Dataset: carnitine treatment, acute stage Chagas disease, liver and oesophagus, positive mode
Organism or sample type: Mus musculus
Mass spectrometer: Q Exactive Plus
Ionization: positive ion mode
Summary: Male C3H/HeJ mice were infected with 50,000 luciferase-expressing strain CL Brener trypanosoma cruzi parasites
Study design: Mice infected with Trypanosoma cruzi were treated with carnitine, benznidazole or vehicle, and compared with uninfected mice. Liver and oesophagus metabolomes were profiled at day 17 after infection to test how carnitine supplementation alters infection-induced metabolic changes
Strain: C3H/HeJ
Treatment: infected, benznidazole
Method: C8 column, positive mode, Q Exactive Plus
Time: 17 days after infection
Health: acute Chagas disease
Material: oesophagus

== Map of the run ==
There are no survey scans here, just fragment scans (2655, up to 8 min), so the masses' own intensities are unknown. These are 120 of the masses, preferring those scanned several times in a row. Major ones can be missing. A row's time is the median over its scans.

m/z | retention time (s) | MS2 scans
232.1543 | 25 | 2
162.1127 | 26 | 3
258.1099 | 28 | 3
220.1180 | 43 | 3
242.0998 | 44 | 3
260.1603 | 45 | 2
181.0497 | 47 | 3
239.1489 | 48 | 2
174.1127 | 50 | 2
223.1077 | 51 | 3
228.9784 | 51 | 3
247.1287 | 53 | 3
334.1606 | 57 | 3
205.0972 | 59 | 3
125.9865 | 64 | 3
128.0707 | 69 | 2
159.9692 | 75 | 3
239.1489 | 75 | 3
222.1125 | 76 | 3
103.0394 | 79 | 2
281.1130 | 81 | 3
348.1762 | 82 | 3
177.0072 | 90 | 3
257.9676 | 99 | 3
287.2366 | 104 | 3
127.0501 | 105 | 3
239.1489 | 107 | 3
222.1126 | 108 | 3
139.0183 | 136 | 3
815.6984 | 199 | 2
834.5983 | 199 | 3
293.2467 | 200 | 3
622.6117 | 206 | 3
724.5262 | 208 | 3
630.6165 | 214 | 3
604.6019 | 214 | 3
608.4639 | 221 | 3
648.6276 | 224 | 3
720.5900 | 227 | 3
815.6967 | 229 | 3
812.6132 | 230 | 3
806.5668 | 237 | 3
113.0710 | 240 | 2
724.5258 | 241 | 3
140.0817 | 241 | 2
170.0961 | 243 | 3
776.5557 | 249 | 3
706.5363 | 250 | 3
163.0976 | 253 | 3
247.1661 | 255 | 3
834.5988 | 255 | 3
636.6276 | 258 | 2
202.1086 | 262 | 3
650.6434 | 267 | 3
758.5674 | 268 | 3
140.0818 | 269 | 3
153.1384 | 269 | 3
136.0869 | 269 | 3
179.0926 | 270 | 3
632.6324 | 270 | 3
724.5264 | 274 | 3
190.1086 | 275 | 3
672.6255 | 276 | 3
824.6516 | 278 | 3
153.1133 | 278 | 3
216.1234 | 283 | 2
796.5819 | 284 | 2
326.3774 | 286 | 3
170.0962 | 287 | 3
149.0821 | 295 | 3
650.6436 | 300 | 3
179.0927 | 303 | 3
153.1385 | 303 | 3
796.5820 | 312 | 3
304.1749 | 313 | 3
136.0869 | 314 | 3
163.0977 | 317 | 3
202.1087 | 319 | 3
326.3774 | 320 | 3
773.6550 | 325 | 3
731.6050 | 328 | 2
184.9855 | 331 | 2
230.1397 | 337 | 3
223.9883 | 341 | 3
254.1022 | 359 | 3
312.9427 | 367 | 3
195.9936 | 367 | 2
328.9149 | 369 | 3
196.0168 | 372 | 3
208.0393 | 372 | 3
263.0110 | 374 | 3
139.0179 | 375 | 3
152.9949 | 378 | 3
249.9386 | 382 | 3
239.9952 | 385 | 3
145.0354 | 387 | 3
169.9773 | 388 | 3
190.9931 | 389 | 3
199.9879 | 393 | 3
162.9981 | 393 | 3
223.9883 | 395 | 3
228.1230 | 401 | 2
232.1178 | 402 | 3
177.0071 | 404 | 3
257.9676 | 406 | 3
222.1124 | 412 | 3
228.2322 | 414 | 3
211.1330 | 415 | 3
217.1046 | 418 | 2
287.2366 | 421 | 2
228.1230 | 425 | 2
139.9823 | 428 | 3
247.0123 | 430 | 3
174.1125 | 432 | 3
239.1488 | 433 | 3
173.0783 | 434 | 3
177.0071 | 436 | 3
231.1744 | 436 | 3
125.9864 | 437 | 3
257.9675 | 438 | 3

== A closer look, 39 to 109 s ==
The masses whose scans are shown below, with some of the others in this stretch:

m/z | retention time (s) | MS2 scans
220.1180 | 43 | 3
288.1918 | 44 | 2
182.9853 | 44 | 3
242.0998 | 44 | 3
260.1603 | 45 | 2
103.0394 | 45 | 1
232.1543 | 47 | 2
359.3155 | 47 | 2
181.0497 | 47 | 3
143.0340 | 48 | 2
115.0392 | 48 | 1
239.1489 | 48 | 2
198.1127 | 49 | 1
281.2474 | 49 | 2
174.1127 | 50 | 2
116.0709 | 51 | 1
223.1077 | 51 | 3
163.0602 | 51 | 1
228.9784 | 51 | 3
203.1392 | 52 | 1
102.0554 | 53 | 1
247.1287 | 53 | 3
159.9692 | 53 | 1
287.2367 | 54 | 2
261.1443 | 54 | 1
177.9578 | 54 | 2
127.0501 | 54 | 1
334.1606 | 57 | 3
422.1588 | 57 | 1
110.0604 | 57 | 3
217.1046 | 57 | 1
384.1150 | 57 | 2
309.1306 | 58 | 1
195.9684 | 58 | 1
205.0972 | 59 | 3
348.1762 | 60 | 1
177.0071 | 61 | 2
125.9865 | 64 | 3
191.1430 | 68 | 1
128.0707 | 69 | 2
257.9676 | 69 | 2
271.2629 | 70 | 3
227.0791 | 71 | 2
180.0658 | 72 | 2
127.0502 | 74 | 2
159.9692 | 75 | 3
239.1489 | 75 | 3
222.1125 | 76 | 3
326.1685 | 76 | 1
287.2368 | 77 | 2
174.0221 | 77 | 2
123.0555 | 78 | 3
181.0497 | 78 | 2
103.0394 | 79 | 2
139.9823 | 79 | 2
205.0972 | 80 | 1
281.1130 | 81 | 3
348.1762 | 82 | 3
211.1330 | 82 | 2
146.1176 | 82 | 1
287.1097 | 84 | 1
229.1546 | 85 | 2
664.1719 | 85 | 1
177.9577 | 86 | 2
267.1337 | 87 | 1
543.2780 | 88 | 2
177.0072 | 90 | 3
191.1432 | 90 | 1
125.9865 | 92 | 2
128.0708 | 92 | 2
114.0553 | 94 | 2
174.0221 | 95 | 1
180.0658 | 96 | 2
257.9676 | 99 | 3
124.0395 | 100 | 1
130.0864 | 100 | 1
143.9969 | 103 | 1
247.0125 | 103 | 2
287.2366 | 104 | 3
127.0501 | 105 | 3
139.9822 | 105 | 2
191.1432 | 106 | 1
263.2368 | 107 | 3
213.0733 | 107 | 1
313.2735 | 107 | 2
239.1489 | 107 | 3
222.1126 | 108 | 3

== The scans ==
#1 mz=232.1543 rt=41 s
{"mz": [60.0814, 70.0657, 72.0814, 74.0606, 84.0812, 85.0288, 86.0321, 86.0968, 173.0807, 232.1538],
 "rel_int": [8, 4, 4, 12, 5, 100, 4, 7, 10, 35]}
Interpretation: Fragments are those of a acylcarnitine. Mass fits CAR 4:0, C11H21NO4, as [M+H]+. The spectrum gives chain length, not branching or attachment site.
Peak formulas, by exact mass: 232.1538: precursor; 173.0807: C8H13O4+ (loss of C3H9N); 86.0968: C5H12N+ (loss of C6H10O4); 85.0288: C4H5O2+ (loss of C7H17NO2); 84.0812: C5H10N+ (loss of C6H12O4); 74.0606: C3H8NO+ (loss of C8H14O3); 72.0814: C4H10N+ (loss of C7H12O4); 60.0814: C3H10N+ (loss of C8H12O4)

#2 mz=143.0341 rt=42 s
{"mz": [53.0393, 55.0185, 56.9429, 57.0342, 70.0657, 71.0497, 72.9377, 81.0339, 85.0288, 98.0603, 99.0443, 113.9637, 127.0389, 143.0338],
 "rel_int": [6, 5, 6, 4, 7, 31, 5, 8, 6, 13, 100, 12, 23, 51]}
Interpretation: Composition C6H7O4+; not identified further. Estimated probability 0.98.
Peak formulas, by exact mass: 143.0338: precursor; 99.0443: C5H7O2+ (loss of CO2); 85.0288: C4H5O2+ (loss of C2H2O2); 81.0339: C5H5O+ (loss of CH2O3); 71.0497: C4H7O+ (loss of C2O3); 57.0342: C3H5O+ (loss of C3H2O3); 55.0185: C3H3O+ (loss of C3H4O3); 53.0393: C4H5+ (loss of C2H2O4)

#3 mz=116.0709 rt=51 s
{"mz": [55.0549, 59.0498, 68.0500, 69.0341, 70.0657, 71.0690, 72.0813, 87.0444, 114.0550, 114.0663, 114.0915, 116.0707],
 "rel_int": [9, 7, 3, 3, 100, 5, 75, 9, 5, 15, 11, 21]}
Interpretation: Tentatively Proline, O=C(O)C1CCCN1 (C5H9NO2, [M+H]+). Estimated probability 0.68. Likely class: Carboxylic acids and derivatives.
Ranked candidates for C5H9NO2 [M+H]+: Proline, O=C(O)C1CCCN1, p=68%; 2-imino-3-methylbutanoic acid, CC(C)C(=N)C(=O)O, p=4%; 2-(prop-1-enylamino)acetic acid, CC=CNCC(=O)O, p=3%; not listed, p=25%
Peak formulas, by exact mass: 116.0707: precursor; 87.0444: C4H7O2+ (loss of CH3N); 72.0813: C4H10N+ (loss of CO2); 70.0657: C4H8N+ (loss of CH2O2); 59.0498: C3H7O+ (loss of C2H3NO); 55.0549: C4H7+ (loss of CH3NO2)

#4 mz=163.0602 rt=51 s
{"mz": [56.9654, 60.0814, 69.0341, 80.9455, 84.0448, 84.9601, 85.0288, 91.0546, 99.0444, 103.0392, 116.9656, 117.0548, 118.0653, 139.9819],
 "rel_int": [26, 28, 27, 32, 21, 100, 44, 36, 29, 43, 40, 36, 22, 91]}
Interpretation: Mass differences fit CH2O2 to 117.0548, C2H4O2 to 103.0392, CH2O2 + H2O to 99.0444. Small ions: 117.0548 C5H9O3+, 103.0392 C4H7O3+, 99.0444 C5H7O2+, 85.0288 C4H5O2+, 84.0448 C4H6NO+, 69.0341 C4H5O+. Commonly read as 85.0288 (the acylcarnitine marker), 84.0448 (glutamate or glutamine fragment), though other structures fit.

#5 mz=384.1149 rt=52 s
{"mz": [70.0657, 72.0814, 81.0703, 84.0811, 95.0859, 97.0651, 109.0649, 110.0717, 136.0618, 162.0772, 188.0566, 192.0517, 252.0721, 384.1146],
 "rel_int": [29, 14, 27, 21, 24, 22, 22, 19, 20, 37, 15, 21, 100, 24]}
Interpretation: [M+H]+ of C14H17N5O8, probably S-N6-succinyladenosine, O=C(O)CC(Nc1ncnc2c1ncn2C1OC(CO)C(O)C1O)C(=O)O. Estimated probability 0.86.
Ranked candidates for C14H17N5O8 [M+H]+: S-N6-succinyladenosine, O=C(O)CC(Nc1ncnc2c1ncn2C1OC(CO)C(O)C1O)C(=O)O, p=86%; not listed, p=14%
Peak formulas, by exact mass: 384.1146: precursor; 192.0517: C7H6N5O2+ (loss of C7H12O6); 136.0618: C5H6N5+ protonated adenine; 110.0717: C5H8N3+; 109.0649: C7H9O+; 97.0651: C6H9O+; 95.0859: C7H11+; 84.0811: C5H10N+; 81.0703: C6H9+; 72.0814: C4H10N+; 70.0657: C4H8N+

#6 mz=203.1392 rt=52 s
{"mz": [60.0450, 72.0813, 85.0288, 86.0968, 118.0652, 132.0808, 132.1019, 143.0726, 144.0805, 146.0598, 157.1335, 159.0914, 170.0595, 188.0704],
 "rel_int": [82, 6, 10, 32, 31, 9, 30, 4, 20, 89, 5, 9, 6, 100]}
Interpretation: Best ion formula, uncertain: C9H19N2O3+. Some main peaks are unassigned, so the spectrum may be mixed.

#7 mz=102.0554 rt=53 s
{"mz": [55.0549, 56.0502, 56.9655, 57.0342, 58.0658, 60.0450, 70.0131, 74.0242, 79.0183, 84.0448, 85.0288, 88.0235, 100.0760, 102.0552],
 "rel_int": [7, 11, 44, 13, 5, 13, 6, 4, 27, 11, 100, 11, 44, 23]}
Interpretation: C4H8NO2+; most likely C4H7NO2 as [M+H]+. No structure assigned. Estimated probability 0.88.
Ranked candidates for C4H7NO2 [M+H]+: Acetoacetamide, CC(=O)CC(N)=O, p=10%; not listed, p=90%
Peak formulas, by exact mass: 102.0552: precursor; 85.0288: C4H5O2+ (loss of NH3); 84.0448: C4H6NO+ (loss of H2O); 74.0242: C2H4NO2+ (loss of C2H4); 60.0450: C2H6NO+ (loss of C2H2O); 58.0658: C3H8N+ (loss of CO2); 57.0342: C3H5O+ (loss of CH3NO); 56.0502: C3H6N+ (loss of CH2O2)

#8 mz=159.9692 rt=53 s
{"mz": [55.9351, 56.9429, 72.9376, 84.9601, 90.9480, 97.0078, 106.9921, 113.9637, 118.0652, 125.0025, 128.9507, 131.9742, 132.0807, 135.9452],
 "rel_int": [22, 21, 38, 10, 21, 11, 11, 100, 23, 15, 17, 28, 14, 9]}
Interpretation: Probably not a sample metabolite as such: iron adduct ion, FeC3H6NO3+. Estimated probability 0.97.

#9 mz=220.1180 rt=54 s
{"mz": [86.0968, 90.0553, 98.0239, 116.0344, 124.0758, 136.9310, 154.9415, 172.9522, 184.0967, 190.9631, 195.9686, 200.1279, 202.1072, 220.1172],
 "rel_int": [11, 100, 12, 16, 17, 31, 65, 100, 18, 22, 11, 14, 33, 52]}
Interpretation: [M+H]+ of C9H17NO5, probably pantothenic acid, CC(C)(CO)C(O)C(=O)NCCC(=O)O.

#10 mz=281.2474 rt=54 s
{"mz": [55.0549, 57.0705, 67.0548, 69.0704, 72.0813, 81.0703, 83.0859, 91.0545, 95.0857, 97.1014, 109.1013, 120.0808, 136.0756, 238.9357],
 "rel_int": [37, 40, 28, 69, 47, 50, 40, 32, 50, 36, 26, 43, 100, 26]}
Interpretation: Small ions: 109.1013 C8H13+, 97.1014 C7H13+, 95.0857 C7H11+, 83.0859 C6H11+, 81.0703 C6H9+, 72.0813 C4H10N+, 69.0704 C5H9+, 67.0548 C5H7+, 57.0705 C4H9+, 55.0549 C4H7+.

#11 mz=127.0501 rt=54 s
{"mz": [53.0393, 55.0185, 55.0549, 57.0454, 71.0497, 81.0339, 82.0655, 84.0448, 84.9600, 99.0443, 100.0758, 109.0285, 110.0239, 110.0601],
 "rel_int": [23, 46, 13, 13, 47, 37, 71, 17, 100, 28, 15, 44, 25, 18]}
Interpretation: C5H7N2O2+; most likely C5H6N2O2 as [M+H]+. No structure assigned.

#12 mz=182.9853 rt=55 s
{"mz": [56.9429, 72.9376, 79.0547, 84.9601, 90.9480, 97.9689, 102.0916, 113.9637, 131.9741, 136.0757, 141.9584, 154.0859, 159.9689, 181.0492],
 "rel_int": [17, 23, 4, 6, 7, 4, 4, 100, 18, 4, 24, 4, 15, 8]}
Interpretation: Probably not a sample metabolite as such: iron adduct ion, FeC5H7N2O2+. Estimated probability 0.76.

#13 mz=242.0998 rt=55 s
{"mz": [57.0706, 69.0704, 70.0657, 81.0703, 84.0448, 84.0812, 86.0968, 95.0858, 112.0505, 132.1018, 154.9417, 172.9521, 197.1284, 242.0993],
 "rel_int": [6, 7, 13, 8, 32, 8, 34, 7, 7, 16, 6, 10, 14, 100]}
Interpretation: Elutes with scan 9, and together they fit one molecule, C9H17NO5, as [M+H]+ there and [M+Na]+ here. So this ion is probably C9H17NNaO5+.
Ranked candidates for C9H17NO5 [M+Na]+: pantothenic acid, CC(C)(CO)C(O)C(=O)NCCC(=O)O, p=10%; 3-[(2,4-dihydroxy-4-methylpentanoyl)amino]propanoic acid, CC(C)(O)CC(O)C(=O)NCCC(=O)O, p=4%; not listed, p=86%
Peak formulas, by exact mass: 242.0993: precursor; 132.1018: C6H14NO2+ (loss of C3H3NaO3); 95.0858: C7H11+ (loss of C2H6NNaO5); 86.0968: C5H12N+ (loss of C4H5NaO5); 84.0812: C5H10N+ (loss of C4H7NaO5); 84.0448: C4H6NO+ (loss of C5H11NaO4); 81.0703: C6H9+ (loss of C3H8NNaO5); 70.0657: C4H8N+ (loss of C5H9NaO5); 69.0704: C5H9+ (loss of C4H8NNaO5); 57.0706: C4H9+ (loss of C5H8NNaO5)

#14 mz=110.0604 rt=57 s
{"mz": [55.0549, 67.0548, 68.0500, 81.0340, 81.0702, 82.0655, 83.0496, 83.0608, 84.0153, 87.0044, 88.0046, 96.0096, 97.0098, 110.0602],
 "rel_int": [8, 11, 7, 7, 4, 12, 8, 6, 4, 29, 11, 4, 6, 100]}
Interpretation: Composition C6H8NO+; not identified further. This scan alone may not settle the call.

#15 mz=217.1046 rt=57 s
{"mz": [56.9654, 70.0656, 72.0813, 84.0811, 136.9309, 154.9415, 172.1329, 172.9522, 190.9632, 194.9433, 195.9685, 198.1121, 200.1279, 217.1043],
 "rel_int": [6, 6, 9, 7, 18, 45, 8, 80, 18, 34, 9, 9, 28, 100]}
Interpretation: Reads as inorganic or metal-containing ion. This scan alone may not settle the call. Estimated probability 0.78.

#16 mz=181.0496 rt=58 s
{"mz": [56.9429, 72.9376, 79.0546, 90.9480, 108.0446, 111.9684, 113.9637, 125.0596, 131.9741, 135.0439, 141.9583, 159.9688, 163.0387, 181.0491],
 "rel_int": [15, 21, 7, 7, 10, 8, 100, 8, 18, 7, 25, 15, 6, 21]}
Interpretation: Best ion formula, uncertain: C9H9O4+. This spectrum alone may not be enough to confirm it. Some main peaks are unassigned, so the spectrum may be mixed.

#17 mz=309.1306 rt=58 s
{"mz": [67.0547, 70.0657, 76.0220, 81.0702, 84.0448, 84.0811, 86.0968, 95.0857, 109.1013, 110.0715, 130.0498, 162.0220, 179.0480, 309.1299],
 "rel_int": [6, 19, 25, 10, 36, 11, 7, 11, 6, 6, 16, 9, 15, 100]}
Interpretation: Best ion formula, uncertain: C12H17N6O4+. Another ion of the same compound would help confirm this. Estimated probability 0.82.
Peak formulas, by exact mass: 309.1299: precursor; 130.0498: C5H8NO3+ (loss of C7H9N5O); 110.0715: C5H8N3+ (loss of C7H9N3O4); 109.1013: C8H13+; 95.0857: C7H11+; 86.0968: C5H12N+; 84.0811: C5H10N+; 84.0448: C4H6NO+; 81.0702: C6H9+; 70.0657: C4H8N+; 67.0547: C5H7+

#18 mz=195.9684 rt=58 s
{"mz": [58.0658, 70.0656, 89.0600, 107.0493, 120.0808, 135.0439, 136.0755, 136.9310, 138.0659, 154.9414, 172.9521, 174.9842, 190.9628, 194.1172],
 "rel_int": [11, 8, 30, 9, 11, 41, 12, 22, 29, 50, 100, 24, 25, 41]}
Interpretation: Reads as metal adduct ion. Estimated probability 0.55.

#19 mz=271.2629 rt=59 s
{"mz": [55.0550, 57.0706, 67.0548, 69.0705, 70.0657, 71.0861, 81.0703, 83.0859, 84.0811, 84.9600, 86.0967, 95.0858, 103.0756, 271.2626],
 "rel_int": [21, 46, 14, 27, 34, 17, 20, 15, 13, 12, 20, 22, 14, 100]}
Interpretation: Small ions: 103.0756 C5H11O2+, 83.0859 C6H11+, 71.0861 C5H11+, 70.0657 C4H8N+, 69.0705 C5H9+, 67.0548 C5H7+, 57.0706 C4H9+, 55.0550 C4H7+. Commonly read as 70.0657 (proline immonium), though other structures fit.

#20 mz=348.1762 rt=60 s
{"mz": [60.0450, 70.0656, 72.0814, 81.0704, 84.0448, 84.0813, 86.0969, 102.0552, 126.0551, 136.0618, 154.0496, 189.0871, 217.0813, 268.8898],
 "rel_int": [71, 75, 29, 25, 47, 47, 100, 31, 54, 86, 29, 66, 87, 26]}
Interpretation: C14H26N3O7+; most likely C14H25N3O7 as [M+H]+. No structure assigned. Estimated probability 0.84.
Ranked candidates for C14H25N3O7 [M+H]+: Thr-Asp-Leu, CC(C)CC(NC(=O)C(CC(=O)O)NC(=O)C(N)C(C)O)C(=O)O, p=8%; Thr-Asp-Ile, CCC(C)C(NC(=O)C(CC(=O)O)NC(=O)C(N)C(C)O)C(=O)O, p=5%; Ser-Glu-Leu, CC(C)CC(NC(=O)C(CCC(=O)O)NC(=O)C(N)CO)C(=O)O, p=5%; not listed, p=82%
Peak formulas, by exact mass: 217.0813: C8H13N2O5+ (loss of C6H13NO2); 189.0871: C7H13N2O4+ (loss of C7H13NO3); 154.0496: C7H8NO3+ (loss of C7H18N2O4); 126.0551: C6H8NO2+; 102.0552: C4H8NO2+; 86.0969: C5H12N+; 84.0813: C5H10N+; 84.0448: C4H6NO+; 81.0704: C6H9+; 72.0814: C4H10N+; 70.0656: C4H8N+; 60.0450: C2H6NO+

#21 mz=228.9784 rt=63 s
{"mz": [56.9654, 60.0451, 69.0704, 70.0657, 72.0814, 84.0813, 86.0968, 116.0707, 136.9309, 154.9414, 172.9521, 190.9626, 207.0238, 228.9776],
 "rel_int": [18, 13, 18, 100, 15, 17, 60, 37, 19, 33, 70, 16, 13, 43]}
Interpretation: Unknown.

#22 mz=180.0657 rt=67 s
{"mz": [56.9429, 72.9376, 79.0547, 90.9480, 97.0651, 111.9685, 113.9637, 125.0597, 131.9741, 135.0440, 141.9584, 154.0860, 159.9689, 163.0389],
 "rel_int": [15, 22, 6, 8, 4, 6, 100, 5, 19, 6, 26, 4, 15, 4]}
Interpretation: Composition C9H10NO3+; not identified further. This scan alone may not settle the call. Some main peaks are unassigned, so the spectrum may be mixed.

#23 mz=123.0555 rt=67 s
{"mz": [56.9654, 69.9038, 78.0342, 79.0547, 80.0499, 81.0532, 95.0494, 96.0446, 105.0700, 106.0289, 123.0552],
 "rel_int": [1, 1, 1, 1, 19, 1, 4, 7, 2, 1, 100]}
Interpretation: Tentatively Nicotinamide, NC(=O)c1cccnc1 or a related isomer (C6H6N2O, [M+H]+). Estimated probability 0.65. Likely class: Pyridines and derivatives.
Ranked candidates for C6H6N2O [M+H]+: Nicotinamide, NC(=O)c1cccnc1, p=43%; not listed, p=57%
Peak formulas, by exact mass: 123.0552: precursor; 106.0289: C6H4NO+ (loss of NH3); 96.0446: C5H6NO+ (loss of HCN); 80.0499: C5H6N+ (loss of HNCO); 78.0342: C5H4N+ (loss of CH3NO)

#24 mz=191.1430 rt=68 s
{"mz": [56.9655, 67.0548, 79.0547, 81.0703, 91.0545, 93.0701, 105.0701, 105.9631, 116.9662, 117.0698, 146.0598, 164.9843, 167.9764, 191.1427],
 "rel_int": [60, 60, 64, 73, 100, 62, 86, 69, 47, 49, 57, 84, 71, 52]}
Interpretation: Small ions: 117.0698 C9H9+, 105.0701 C8H9+, 93.0701 C7H9+, 91.0545 C7H7+, 81.0703 C6H9+, 79.0547 C6H7+, 67.0548 C5H7+. Commonly read as 91.0545 (benzyl or tropylium), though other structures fit.

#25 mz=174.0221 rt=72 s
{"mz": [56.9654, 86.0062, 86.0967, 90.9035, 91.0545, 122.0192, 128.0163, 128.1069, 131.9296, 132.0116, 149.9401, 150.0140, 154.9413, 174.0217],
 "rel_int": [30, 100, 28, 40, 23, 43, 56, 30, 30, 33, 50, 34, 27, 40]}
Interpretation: Best ion formula, uncertain: C6H8NO3S+. Some main peaks are unassigned, so the spectrum may be mixed.

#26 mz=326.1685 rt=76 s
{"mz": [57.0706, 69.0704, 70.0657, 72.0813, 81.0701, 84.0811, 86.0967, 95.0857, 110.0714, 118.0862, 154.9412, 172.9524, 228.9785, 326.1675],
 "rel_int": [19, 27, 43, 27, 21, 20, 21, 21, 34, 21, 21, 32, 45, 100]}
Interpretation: C13H25N3NaO5+; most likely C13H25N3O5 as [M+Na]+. No structure assigned. Another ion of the same compound would help confirm this. Estimated probability 0.76.
Peak formulas, by exact mass: 326.1675: precursor; 118.0862: C5H12NO2+; 110.0714: C5H8N3+; 95.0857: C7H11+; 86.0967: C5H12N+; 84.0811: C5H10N+; 81.0701: C6H9+; 72.0813: C4H10N+; 70.0657: C4H8N+; 69.0704: C5H9+; 57.0706: C4H9+

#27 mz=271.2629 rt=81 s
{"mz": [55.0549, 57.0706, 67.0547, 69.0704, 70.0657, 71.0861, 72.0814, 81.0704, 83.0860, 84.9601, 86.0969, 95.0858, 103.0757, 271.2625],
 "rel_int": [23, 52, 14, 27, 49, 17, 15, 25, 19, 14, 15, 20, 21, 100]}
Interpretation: Small ions: 103.0757 C5H11O2+, 83.0860 C6H11+, 71.0861 C5H11+, 70.0657 C4H8N+, 69.0704 C5H9+, 67.0547 C5H7+, 57.0706 C4H9+, 55.0549 C4H7+. Commonly read as 70.0657 (proline immonium), though other structures fit.

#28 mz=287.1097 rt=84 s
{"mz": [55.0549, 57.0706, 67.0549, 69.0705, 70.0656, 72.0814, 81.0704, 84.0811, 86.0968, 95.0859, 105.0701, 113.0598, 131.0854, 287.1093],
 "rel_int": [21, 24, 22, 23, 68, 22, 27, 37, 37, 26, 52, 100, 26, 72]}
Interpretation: Small ions: 131.0854 C10H11+, 105.0701 C8H9+, 95.0859 C7H11+, 86.0968 C5H12N+, 84.0811 C5H10N+, 81.0704 C6H9+, 72.0814 C4H10N+, 70.0656 C4H8N+, 69.0705 C5H9+, 67.0549 C5H7+, 57.0706 C4H9+, 55.0549 C4H7+. Commonly read as 86.0968 (leucine or isoleucine immonium), 84.0811 (lysine or pipecolate immonium), 70.0656 (proline immonium), though other structures fit.

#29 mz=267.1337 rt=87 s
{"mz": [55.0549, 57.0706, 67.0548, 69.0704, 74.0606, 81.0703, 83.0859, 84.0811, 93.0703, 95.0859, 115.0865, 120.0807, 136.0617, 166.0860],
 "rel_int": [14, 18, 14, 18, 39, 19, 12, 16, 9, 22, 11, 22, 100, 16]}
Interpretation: Small ions: 120.0807 C8H10N+, 115.0865 C5H11N2O+, 95.0859 C7H11+, 93.0703 C7H9+, 84.0811 C5H10N+, 83.0859 C6H11+, 81.0703 C6H9+, 74.0606 C3H8NO+, 69.0704 C5H9+, 67.0548 C5H7+, 57.0706 C4H9+, 55.0549 C4H7+. Commonly read as 120.0807 (phenylalanine immonium), 84.0811 (lysine or pipecolate immonium), though other structures fit.

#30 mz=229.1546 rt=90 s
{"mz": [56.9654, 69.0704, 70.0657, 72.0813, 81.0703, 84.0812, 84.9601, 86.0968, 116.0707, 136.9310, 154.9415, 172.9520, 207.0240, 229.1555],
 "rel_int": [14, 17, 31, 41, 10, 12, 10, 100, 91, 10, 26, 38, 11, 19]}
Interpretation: C11H21N2O3+; most likely C11H20N2O3 as [M+H]+. No structure assigned. Estimated probability 0.87. Likely class: Carboxylic acids and derivatives.
Ranked candidates for C11H20N2O3 [M+H]+: Leucylproline, CC(C)CC(N)C(=O)N1CCCC1C(=O)O, p=23%; H-Ile-Pro-OH, CCC(C)C(N)C(=O)N1CCCC1C(=O)O, p=13%; not listed, p=64%
Peak formulas, by exact mass: 229.1555: precursor; 116.0707: C5H10NO2+ (loss of C6H11NO); 86.0968: C5H12N+ (loss of C6H9NO3); 84.0812: C5H10N+ (loss of C6H11NO3); 81.0703: C6H9+ (loss of C5H12N2O3); 72.0813: C4H10N+ (loss of C7H11NO3); 70.0657: C4H8N+ (loss of C7H13NO3); 69.0704: C5H9+ (loss of C6H12N2O3)

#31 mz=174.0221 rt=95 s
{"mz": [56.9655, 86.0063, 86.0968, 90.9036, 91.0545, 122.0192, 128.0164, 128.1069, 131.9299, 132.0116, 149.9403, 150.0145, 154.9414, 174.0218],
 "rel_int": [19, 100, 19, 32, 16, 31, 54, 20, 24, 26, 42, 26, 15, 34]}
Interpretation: Best ion formula, uncertain: C6H8NO3S+. This scan alone may not settle the call. Some main peaks are unassigned, so the spectrum may be mixed.

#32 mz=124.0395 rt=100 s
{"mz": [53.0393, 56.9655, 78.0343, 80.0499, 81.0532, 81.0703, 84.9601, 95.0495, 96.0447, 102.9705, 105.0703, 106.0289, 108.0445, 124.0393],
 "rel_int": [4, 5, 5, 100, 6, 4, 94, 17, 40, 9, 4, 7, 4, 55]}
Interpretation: Tentatively nicotinic acid, O=C(O)c1cccnc1 (C6H5NO2, [M+H]+). Estimated probability 0.50. Likely class: Pyridines and derivatives.
Ranked candidates for C6H5NO2 [M+H]+: nicotinic acid, O=C(O)c1cccnc1, p=50%; not listed, p=50%
Peak formulas, by exact mass: 124.0393: precursor; 106.0289: C6H4NO+ (loss of H2O); 96.0447: C5H6NO+ (loss of CO); 80.0499: C5H6N+ (loss of CO2); 78.0343: C5H4N+ (loss of CH2O2)

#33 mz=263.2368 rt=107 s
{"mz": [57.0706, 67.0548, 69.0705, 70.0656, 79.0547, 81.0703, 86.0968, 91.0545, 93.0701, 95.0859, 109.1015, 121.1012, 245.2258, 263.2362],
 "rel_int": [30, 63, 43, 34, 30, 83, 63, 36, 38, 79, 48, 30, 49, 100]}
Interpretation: Small ions: 121.1012 C9H13+, 109.1015 C8H13+, 95.0859 C7H11+, 93.0701 C7H9+, 91.0545 C7H7+, 81.0703 C6H9+, 79.0547 C6H7+, 69.0705 C5H9+, 67.0548 C5H7+, 57.0706 C4H9+. Commonly read as 91.0545 (benzyl or tropylium), though other structures fit.

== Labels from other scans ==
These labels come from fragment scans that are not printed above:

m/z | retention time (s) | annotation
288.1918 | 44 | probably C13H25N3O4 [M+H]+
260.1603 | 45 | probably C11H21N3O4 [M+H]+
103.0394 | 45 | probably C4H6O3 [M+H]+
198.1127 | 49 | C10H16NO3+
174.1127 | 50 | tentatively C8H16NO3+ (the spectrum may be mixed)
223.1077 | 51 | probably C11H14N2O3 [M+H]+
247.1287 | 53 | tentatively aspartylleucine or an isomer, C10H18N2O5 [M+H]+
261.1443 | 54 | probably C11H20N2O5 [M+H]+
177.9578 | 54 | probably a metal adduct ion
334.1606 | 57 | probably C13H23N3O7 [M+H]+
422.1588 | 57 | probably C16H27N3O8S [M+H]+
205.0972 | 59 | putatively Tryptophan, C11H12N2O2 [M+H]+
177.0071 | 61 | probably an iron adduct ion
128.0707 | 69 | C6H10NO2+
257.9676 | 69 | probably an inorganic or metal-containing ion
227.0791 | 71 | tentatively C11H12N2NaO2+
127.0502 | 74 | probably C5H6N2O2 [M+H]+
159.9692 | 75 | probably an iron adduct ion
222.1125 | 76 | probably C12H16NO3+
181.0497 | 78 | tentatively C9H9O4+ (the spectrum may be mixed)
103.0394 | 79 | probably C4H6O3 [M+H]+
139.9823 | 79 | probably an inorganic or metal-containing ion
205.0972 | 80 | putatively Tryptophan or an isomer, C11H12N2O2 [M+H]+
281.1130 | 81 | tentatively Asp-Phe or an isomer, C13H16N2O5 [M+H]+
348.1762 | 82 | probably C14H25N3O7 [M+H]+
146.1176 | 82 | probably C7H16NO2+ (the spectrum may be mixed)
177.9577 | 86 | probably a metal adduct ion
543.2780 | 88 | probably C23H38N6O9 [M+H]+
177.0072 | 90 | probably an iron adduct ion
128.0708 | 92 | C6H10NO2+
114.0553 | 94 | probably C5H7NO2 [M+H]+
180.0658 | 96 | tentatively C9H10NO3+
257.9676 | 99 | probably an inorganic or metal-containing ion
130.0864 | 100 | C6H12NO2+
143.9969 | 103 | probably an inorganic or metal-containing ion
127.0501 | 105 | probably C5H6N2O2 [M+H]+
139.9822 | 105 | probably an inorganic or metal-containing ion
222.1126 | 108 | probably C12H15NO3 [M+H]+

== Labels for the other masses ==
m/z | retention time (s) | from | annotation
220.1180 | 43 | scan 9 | likely pantothenic acid, C9H17NO5 [M+H]+
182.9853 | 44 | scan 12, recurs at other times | probably an iron adduct ion (perhaps background, or a peak's tail)
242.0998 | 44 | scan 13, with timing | probably [M+Na]+ of the molecule that gives 220.1180 (likely pantothenic acid)
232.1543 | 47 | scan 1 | CAR 4:0, C11H21NO4 [M+H]+
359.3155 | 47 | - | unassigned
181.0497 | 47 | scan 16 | tentatively C9H9O4+ (the spectrum may be mixed)
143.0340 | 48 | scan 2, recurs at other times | C6H7O4+ (perhaps background, or a peak's tail)
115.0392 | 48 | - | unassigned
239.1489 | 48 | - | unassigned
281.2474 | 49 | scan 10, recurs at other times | unassigned (perhaps background, or a peak's tail)
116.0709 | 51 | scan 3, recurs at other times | tentatively Proline, C5H9NO2 [M+H]+ (perhaps background, or a peak's tail)
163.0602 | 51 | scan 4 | unassigned
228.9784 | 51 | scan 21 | unassigned
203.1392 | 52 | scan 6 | tentatively C9H19N2O3+ (the spectrum may be mixed)
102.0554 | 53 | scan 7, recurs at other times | probably C4H7NO2 [M+H]+ (perhaps background, or a peak's tail)
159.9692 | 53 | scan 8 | probably an iron adduct ion
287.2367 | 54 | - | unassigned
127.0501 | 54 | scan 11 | probably C5H6N2O2 [M+H]+
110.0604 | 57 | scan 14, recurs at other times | probably C6H8NO+ (perhaps background, or a peak's tail)
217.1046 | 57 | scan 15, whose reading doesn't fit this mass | unassigned
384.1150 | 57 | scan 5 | likely S-N6-succinyladenosine, C14H17N5O8 [M+H]+
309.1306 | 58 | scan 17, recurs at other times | tentatively C12H17N6O4+ (perhaps background, or a peak's tail)
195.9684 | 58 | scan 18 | probably a metal adduct ion
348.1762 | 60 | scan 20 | probably C14H25N3O7 [M+H]+
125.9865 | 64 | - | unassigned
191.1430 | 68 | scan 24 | unassigned
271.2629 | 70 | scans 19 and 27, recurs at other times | unassigned (perhaps background, or a peak's tail)
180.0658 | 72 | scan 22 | probably C9H10NO3+ (the spectrum may be mixed)
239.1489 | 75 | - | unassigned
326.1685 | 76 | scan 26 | probably C13H25N3O5 [M+Na]+
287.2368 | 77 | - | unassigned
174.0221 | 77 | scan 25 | tentatively C6H8NO3S+ (the spectrum may be mixed)
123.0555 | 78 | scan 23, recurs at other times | tentatively Nicotinamide or an isomer, C6H6N2O [M+H]+ (perhaps background, or a peak's tail)
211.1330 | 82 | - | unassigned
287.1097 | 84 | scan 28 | unassigned
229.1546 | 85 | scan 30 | probably C11H20N2O3 [M+H]+
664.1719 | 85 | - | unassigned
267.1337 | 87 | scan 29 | unassigned
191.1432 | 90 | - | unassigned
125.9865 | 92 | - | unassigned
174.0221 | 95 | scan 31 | tentatively C6H8NO3S+ (the spectrum may be mixed)
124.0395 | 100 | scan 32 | tentatively nicotinic acid, C6H5NO2 [M+H]+
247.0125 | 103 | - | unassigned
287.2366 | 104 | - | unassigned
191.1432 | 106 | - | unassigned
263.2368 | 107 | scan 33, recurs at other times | unassigned (perhaps background, or a peak's tail)
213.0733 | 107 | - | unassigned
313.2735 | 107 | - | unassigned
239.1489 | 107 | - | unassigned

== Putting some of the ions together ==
- At 43 s, 2 masses probably come from one molecule, likely pantothenic acid (C9H17NO5): 220.1180 [M+H]+ and 242.0998 [M+Na]+.